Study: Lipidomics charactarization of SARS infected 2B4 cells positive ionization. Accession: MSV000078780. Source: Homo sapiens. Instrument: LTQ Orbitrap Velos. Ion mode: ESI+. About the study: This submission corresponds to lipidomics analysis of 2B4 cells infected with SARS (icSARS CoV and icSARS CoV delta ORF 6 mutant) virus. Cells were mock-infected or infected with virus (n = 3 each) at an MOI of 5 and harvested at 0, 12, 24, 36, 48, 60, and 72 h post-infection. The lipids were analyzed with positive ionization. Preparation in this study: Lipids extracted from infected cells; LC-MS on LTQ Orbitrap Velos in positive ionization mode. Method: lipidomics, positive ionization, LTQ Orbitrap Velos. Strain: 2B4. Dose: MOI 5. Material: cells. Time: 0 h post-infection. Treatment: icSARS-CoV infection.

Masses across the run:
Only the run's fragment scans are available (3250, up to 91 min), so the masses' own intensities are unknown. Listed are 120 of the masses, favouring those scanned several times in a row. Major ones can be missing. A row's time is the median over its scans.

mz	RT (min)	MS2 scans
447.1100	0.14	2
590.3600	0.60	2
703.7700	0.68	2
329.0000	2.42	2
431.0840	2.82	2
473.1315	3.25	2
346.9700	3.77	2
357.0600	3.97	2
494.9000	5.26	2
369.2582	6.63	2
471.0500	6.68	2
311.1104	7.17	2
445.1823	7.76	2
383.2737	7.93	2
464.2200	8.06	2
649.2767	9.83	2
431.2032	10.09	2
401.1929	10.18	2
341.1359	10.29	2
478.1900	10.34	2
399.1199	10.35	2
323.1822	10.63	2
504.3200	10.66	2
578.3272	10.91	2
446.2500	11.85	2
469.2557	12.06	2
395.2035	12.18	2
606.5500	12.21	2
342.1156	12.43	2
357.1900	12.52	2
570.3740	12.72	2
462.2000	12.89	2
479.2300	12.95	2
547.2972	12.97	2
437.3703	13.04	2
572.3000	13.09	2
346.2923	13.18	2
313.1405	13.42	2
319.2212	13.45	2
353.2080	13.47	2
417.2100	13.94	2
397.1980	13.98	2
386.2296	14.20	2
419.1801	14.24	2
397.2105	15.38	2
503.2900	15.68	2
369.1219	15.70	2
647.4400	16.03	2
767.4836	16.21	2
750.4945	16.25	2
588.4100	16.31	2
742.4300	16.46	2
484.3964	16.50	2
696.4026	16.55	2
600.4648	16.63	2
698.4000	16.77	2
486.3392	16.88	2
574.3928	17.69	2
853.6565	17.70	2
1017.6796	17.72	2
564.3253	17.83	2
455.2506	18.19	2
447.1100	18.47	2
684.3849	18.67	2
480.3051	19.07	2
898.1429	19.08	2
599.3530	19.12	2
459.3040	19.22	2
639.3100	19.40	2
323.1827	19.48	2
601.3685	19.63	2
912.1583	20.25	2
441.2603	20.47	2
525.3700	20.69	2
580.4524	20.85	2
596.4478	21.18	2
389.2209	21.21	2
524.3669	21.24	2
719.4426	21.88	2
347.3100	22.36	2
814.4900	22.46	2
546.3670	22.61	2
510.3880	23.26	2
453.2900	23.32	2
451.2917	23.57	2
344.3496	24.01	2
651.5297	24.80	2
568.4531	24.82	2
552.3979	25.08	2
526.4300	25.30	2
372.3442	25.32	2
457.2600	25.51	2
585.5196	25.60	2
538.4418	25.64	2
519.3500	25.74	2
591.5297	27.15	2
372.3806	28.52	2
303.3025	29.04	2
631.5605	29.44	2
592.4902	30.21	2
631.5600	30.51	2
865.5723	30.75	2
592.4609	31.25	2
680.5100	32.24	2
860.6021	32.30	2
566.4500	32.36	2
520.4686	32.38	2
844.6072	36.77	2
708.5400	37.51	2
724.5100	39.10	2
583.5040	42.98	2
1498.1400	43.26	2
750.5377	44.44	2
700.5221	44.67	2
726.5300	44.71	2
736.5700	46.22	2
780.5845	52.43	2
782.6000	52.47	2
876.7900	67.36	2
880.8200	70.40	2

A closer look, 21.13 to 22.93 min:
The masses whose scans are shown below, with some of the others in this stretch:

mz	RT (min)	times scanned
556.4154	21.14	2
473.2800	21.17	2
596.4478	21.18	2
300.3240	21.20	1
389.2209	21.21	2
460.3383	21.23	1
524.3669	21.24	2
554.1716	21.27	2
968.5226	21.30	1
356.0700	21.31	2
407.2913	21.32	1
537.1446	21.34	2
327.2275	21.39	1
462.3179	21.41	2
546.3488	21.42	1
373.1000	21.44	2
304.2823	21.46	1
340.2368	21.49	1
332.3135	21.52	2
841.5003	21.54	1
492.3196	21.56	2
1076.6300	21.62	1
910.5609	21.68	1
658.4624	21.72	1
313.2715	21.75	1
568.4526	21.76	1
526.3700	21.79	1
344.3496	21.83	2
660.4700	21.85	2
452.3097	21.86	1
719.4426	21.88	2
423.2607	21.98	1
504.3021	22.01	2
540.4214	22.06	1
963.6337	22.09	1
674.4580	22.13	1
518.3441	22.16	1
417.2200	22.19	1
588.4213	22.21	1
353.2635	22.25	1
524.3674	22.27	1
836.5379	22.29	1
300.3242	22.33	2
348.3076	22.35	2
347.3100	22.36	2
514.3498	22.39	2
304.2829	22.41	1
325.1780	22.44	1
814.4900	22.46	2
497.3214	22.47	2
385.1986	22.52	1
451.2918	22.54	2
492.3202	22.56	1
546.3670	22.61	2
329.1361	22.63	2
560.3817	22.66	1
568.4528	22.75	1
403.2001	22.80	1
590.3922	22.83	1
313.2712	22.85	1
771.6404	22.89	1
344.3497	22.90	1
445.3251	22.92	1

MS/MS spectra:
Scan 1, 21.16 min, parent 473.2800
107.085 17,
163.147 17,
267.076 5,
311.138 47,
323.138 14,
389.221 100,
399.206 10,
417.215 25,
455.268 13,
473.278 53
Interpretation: By mass alone: 163.147 C12H19+, 107.085 C8H11+. Candidate ion formulas, none certain: C28H42O4P+ 0.09. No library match.

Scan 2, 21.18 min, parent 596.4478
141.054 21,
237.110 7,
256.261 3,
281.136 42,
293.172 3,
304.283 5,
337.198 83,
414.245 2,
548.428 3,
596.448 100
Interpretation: Candidate ion formulas, none certain: C34H62NO7+ 0.86. Assuming C34H62NO7+: peaks explained: 337.198 C19H29O5+, 304.283 C17H38NO3+, 281.136 C15H21O5+, 256.261 C16H34NO+, 237.110 C13H17O4+, 141.054 C7H9O3+. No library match.

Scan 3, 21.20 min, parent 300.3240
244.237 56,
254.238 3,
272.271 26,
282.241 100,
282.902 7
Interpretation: The ion is C19H42NO+. This scan alone may not settle the call. Some main peaks are unassigned, so the spectrum may be mixed.

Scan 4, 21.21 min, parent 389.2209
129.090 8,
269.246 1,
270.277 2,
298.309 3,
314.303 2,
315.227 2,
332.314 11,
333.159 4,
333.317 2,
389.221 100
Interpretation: Neutral losses: C4H8 to 333.159. Formula: undetermined. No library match.

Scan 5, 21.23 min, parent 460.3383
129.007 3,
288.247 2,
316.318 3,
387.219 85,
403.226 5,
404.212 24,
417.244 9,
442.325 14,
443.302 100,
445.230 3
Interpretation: Ion formula probably C28H46NO4+. This scan alone may not settle the call.

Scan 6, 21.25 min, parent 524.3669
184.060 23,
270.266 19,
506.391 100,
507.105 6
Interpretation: The ion is C26H55NO7P+. This scan alone may not settle the call. Some main peaks are unassigned, so the spectrum may be mixed.

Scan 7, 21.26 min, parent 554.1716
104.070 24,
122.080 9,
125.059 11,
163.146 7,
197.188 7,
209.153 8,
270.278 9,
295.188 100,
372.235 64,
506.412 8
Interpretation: By mass alone: 163.146 C12H19+, 122.080 C4H12NO3+, 104.070 C4H10NO2+. Formula: undetermined. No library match.

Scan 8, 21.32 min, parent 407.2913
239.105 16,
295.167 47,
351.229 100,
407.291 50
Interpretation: Ion formula probably C28H39O2+. Confidence 0.71.
Peaks:
  m/z 239.105 C16H15O2+ loss of C12H24
  m/z 295.167 C20H23O2+ loss of C8H16
  m/z 351.229 C24H31O2+ loss of C4H8
  m/z 407.291 C28H39O2+ (precursor)
Structure candidates for C28H38O2 [M+H]+, most likely first:
  CC(C)(C)c1cc2c(c(-c3c(O)c(C(C)(C)C)cc4c3CCCC4)c1O)CCCC2 (26%)
  CC(C)=CC1=CC(=C2C=C(C(C)(C)C)C(=O)C(C(C)(C)C)=C2)C=C(C(C)(C)C)C1=O (5%)
  CC(C)C1=CC(=C=C2C=C(C(C)(C)C)C(=O)C(C(C)(C)C)=C2)C=C(C(C)(C)C)C1=O (in silico) (3%)
  something else (66%)

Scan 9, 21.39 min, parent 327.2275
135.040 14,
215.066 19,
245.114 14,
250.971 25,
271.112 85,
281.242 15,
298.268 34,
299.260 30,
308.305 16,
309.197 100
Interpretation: Ion formula probably C22H31O2+. This scan alone may not settle the call. Some main peaks are unassigned, so the spectrum may be mixed.

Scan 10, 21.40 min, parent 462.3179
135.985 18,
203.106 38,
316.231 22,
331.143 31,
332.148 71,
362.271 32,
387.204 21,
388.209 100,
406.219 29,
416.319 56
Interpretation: Ion formula probably C27H44NO5+. This scan alone may not settle the call.

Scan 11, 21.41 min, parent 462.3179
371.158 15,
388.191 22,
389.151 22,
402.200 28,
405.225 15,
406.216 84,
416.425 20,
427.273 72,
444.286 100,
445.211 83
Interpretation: Ion formula probably C27H44NO5+. Some main peaks are unassigned, so the spectrum may be mixed.

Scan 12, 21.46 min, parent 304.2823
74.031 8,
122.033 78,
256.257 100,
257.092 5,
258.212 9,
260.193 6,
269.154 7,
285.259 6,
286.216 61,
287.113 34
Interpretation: Ion formula probably C17H38NO3+. This scan alone may not settle the call. Some main peaks are unassigned, so the spectrum may be mixed.

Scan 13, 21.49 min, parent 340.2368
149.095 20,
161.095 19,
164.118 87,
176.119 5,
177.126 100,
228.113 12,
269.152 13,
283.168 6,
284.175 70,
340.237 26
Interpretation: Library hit: 2,2`-Methylenebis(6-tert-butyl-p-cresol); C23H32O2; [M]+; Cc1cc(Cc2cc(C)cc(C(C)(C)C)c2O)c(O)c(C(C)(C)C)c1. Compound class: Benzene and substituted derivatives.
Peaks:
  m/z 149.095 C10H13O+ loss of C13H19O
  m/z 161.095 C11H13O+ loss of C12H19O
  m/z 164.118 C11H16O+•
  m/z 177.126 C12H17O+ (*Cc1cc(C)cc(C(C)(C)C)c1O)
  m/z 228.113 C15H16O2+•
  m/z 269.152 C18H21O2+ loss of C5H11
  m/z 283.168 C19H23O2+ (*c1cc(C)cc(Cc2cc(C)cc(C(C)(C)C)c2O)c1O)
  m/z 284.175 C19H24O2+•
  m/z 340.237 C23H32O2+ (precursor)

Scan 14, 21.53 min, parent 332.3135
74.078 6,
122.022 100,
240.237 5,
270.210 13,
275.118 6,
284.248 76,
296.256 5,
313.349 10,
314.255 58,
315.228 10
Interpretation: The ion is C19H42NO3+. This scan alone may not settle the call.

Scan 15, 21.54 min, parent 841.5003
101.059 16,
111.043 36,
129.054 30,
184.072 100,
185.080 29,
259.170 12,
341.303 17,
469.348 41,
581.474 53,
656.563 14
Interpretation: Formula: undetermined. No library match.

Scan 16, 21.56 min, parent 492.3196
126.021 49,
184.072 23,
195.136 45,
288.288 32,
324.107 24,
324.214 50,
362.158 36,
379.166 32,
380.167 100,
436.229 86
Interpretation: Ion formula probably C28H47NO4P+. This ion alone may not settle the call.

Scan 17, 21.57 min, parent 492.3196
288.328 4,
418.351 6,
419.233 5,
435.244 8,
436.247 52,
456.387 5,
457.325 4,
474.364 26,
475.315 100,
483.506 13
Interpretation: Ion formula probably C28H47NO4P+. This ion alone may not settle the call. Confidence 0.53.
Peaks:
  m/z 419.233 C24H36O4P+ loss of C4H11N
  m/z 475.315 C28H46NO3P+•

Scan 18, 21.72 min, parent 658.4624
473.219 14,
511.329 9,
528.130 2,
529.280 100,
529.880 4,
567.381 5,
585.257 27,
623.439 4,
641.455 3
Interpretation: The ion is C39H64NO7+. This scan alone may not settle the call. Some main peaks are unassigned, so the spectrum may be mixed.

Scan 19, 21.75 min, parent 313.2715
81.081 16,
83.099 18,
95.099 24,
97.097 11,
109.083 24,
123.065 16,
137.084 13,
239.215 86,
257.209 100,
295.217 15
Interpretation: Ion formula probably C19H37O3+. Some main peaks are unassigned, so the spectrum may be mixed.

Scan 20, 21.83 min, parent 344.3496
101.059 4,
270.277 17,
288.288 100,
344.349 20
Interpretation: Ion formula probably C21H46NO2+. Confidence 0.51.
Peaks:
  m/z 270.277 C17H36NO+ loss of C4H10O
  m/z 288.288 C17H38NO2+ loss of C4H8
  m/z 344.349 C21H46NO2+ (precursor)

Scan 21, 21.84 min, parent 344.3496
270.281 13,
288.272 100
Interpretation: Ion formula probably C21H46NO2+. Some main peaks are unassigned, so the spectrum may be mixed.

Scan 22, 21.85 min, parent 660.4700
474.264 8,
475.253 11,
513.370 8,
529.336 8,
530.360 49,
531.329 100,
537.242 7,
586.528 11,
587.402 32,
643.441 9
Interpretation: Ion formula probably C39H64NO7+. What was isolated is the M+2 isotope of that ion. Confidence 0.68.

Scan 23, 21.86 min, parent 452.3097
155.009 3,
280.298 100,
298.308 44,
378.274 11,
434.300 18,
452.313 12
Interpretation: A weak lead: LPE O-17:1, C22H46NO6P, [M+H]+. This scan alone may not settle the call. Confidence 0.57.
Peaks:
  m/z 280.298 C19H38N+ loss of C3H9O6P
  m/z 298.308 C19H40NO+ loss of C3H7O5P
  m/z 378.274 C19H41NO4P+ loss of C3H6O2
  m/z 434.300 C22H45NO5P+ loss of H2O
  m/z 452.313 C22H47NO6P+ (precursor)

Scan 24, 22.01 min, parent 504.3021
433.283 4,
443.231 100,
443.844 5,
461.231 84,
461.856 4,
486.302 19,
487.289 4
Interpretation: Ion formula probably C23H48NNaO7P+. This scan alone may not settle the call. Some main peaks are unassigned, so the spectrum may be mixed.

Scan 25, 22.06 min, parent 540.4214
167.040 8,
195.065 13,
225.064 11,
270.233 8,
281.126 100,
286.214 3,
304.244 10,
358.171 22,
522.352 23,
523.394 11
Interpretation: Ion formula probably C31H58NO6+. This scan alone may not settle the call.

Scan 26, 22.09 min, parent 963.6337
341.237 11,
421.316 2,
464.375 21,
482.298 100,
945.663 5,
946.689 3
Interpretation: Ion formula probably C46H97N2O14P2+. This scan alone may not settle the call. Confidence 0.78.
Peaks:
  m/z 482.298 C26H45NO5P+

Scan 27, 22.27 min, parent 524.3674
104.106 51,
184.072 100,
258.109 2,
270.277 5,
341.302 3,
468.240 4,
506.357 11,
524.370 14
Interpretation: Level 3: LPC 18:0 | C26H54NO7P | [M+H]+.
Peaks:
  m/z 104.106 C5H14NO+
  m/z 184.072 C5H15NO4P+
  m/z 270.277 C17H36NO+
  m/z 506.357 C26H53NO6P+ loss of H2O
  m/z 524.370 C26H55NO7P+ (precursor)

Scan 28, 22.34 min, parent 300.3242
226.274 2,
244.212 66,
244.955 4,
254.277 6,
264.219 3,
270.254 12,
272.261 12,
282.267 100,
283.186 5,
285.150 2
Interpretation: The ion is C19H42NO+. This scan alone may not settle the call. Some main peaks are unassigned, so the spectrum may be mixed.

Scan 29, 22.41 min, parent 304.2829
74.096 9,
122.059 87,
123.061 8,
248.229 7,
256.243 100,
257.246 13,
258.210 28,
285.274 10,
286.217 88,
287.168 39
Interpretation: The ion is C17H38NO3+. This scan alone may not settle the call.

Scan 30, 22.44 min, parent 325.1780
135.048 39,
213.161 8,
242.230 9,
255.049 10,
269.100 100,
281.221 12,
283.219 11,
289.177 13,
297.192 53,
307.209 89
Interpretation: Ion formula probably C21H25O3+. This scan alone may not settle the call. Some main peaks are unassigned, so the spectrum may be mixed.

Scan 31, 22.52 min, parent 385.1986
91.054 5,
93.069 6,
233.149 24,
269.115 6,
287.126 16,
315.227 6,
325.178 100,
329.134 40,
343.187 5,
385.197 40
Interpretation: The ion is C23H29O5+. Confidence 0.99.
Peaks:
  m/z 91.054 C7H7+
  m/z 93.069 C7H9+
  m/z 269.115 C17H17O3+ loss of C6H12O2
  m/z 287.126 C17H19O4+ loss of C6H10O
  m/z 325.178 C21H25O3+ loss of C2H4O2
  m/z 343.187 C21H27O4+ loss of C2H2O
  m/z 385.197 C23H29O5+ (precursor)

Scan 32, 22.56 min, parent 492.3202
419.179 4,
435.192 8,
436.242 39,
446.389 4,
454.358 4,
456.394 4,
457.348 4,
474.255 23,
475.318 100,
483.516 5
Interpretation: Ion formula probably C28H47NO4P+. This ion alone may not settle the call. Confidence 0.86.
Peaks:
  m/z 475.318 C28H46NO3P+•

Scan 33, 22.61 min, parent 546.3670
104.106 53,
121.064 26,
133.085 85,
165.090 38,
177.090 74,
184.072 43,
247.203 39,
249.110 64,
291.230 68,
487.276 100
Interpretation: By mass alone: 104.106 C5H14NO+. Formula: undetermined. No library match.

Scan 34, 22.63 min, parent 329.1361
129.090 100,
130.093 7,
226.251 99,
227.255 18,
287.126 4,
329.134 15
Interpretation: Ion formula probably C19H21O5+. This scan alone may not settle the call.

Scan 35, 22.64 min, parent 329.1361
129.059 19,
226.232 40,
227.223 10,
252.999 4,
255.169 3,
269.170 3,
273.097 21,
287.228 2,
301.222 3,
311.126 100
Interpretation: Ion formula probably C19H21O5+. Confidence 0.64.
Peaks:
  m/z 311.126 C19H19O4+ loss of H2O

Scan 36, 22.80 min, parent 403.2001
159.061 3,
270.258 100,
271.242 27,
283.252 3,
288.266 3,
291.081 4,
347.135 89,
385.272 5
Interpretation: Ion formula probably C23H32O4P+. This scan alone may not settle the call. Some main peaks are unassigned, so the spectrum may be mixed.

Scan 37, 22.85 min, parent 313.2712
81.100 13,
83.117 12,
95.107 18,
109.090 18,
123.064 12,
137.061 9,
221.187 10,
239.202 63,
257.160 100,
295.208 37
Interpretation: Ion formula probably C19H37O3+. This scan alone may not settle the call. Some main peaks are unassigned, so the spectrum may be mixed.

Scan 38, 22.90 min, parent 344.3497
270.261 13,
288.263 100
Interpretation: Ion formula probably C21H46NO2+. This scan alone may not settle the call. Some main peaks are unassigned, so the spectrum may be mixed.

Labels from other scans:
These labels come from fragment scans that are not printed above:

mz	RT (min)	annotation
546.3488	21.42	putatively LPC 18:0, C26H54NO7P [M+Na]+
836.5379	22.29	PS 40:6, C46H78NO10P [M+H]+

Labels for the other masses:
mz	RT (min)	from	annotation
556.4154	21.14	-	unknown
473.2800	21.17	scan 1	unknown
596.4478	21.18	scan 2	unknown
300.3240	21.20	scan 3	probably C19H42NO+ (the spectrum may be mixed)
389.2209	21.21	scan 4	unknown
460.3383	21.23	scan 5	tentatively C28H46NO4+
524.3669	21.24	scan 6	probably C26H55NO7P+ (the spectrum may be mixed)
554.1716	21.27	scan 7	unknown
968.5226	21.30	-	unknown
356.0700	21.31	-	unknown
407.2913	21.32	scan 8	tentatively C28H39O2+
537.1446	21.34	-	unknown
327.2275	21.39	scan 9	tentatively C22H31O2+ (the spectrum may be mixed)
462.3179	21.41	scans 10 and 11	tentatively C27H44NO5+
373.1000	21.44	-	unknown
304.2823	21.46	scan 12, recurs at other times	tentatively C17H38NO3+ (the spectrum may be mixed) (perhaps background, or a peak's tail)
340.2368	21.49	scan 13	putatively 2,2`-Methylenebis(6-tert-butyl-p-cresol), C23H32O2 [M]+, usually a lab contaminant
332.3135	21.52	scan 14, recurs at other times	probably C19H42NO3+ (perhaps background, or a peak's tail)
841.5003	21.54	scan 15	unknown
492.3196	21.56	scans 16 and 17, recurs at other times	tentatively C28H47NO4P+ (perhaps background, or a peak's tail)
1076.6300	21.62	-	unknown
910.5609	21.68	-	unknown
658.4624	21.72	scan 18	probably C39H64NO7+ (the spectrum may be mixed)
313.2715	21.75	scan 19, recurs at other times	tentatively C19H37O3+ (the spectrum may be mixed) (perhaps background, or a peak's tail)
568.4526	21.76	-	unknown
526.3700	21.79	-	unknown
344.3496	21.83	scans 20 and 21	tentatively C21H46NO2+
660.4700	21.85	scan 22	perhaps an isotope peak of C39H64NO7+
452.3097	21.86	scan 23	tentatively LPE O-17:1, C22H46NO6P [M+H]+
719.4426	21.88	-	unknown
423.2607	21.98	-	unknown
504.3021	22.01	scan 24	tentatively C23H48NNaO7P+ (the spectrum may be mixed)
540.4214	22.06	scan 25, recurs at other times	tentatively C31H58NO6+ (perhaps background, or a peak's tail)
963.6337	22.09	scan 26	tentatively C46H97N2O14P2+
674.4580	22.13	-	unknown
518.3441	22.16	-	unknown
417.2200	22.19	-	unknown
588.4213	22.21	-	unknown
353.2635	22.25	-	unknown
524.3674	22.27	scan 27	LPC 18:0, C26H54NO7P [M+H]+
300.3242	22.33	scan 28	probably C19H42NO+ (the spectrum may be mixed)
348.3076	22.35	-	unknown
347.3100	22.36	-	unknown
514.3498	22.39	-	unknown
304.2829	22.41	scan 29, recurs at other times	probably C17H38NO3+ (perhaps background, or a peak's tail)
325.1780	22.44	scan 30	tentatively C21H25O3+ (the spectrum may be mixed)
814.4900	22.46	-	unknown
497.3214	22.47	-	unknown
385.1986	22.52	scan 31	C23H29O5+
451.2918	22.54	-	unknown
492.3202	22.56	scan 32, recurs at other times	tentatively C28H47NO4P+ (perhaps background, or a peak's tail)
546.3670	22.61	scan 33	unknown
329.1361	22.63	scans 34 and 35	tentatively C19H21O5+
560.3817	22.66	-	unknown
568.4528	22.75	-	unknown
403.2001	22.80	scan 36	tentatively C23H32O4P+ (the spectrum may be mixed)
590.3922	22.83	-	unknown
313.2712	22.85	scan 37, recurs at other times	tentatively C19H37O3+ (the spectrum may be mixed) (perhaps background, or a peak's tail)
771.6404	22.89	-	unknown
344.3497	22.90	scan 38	tentatively C21H46NO2+ (the spectrum may be mixed)
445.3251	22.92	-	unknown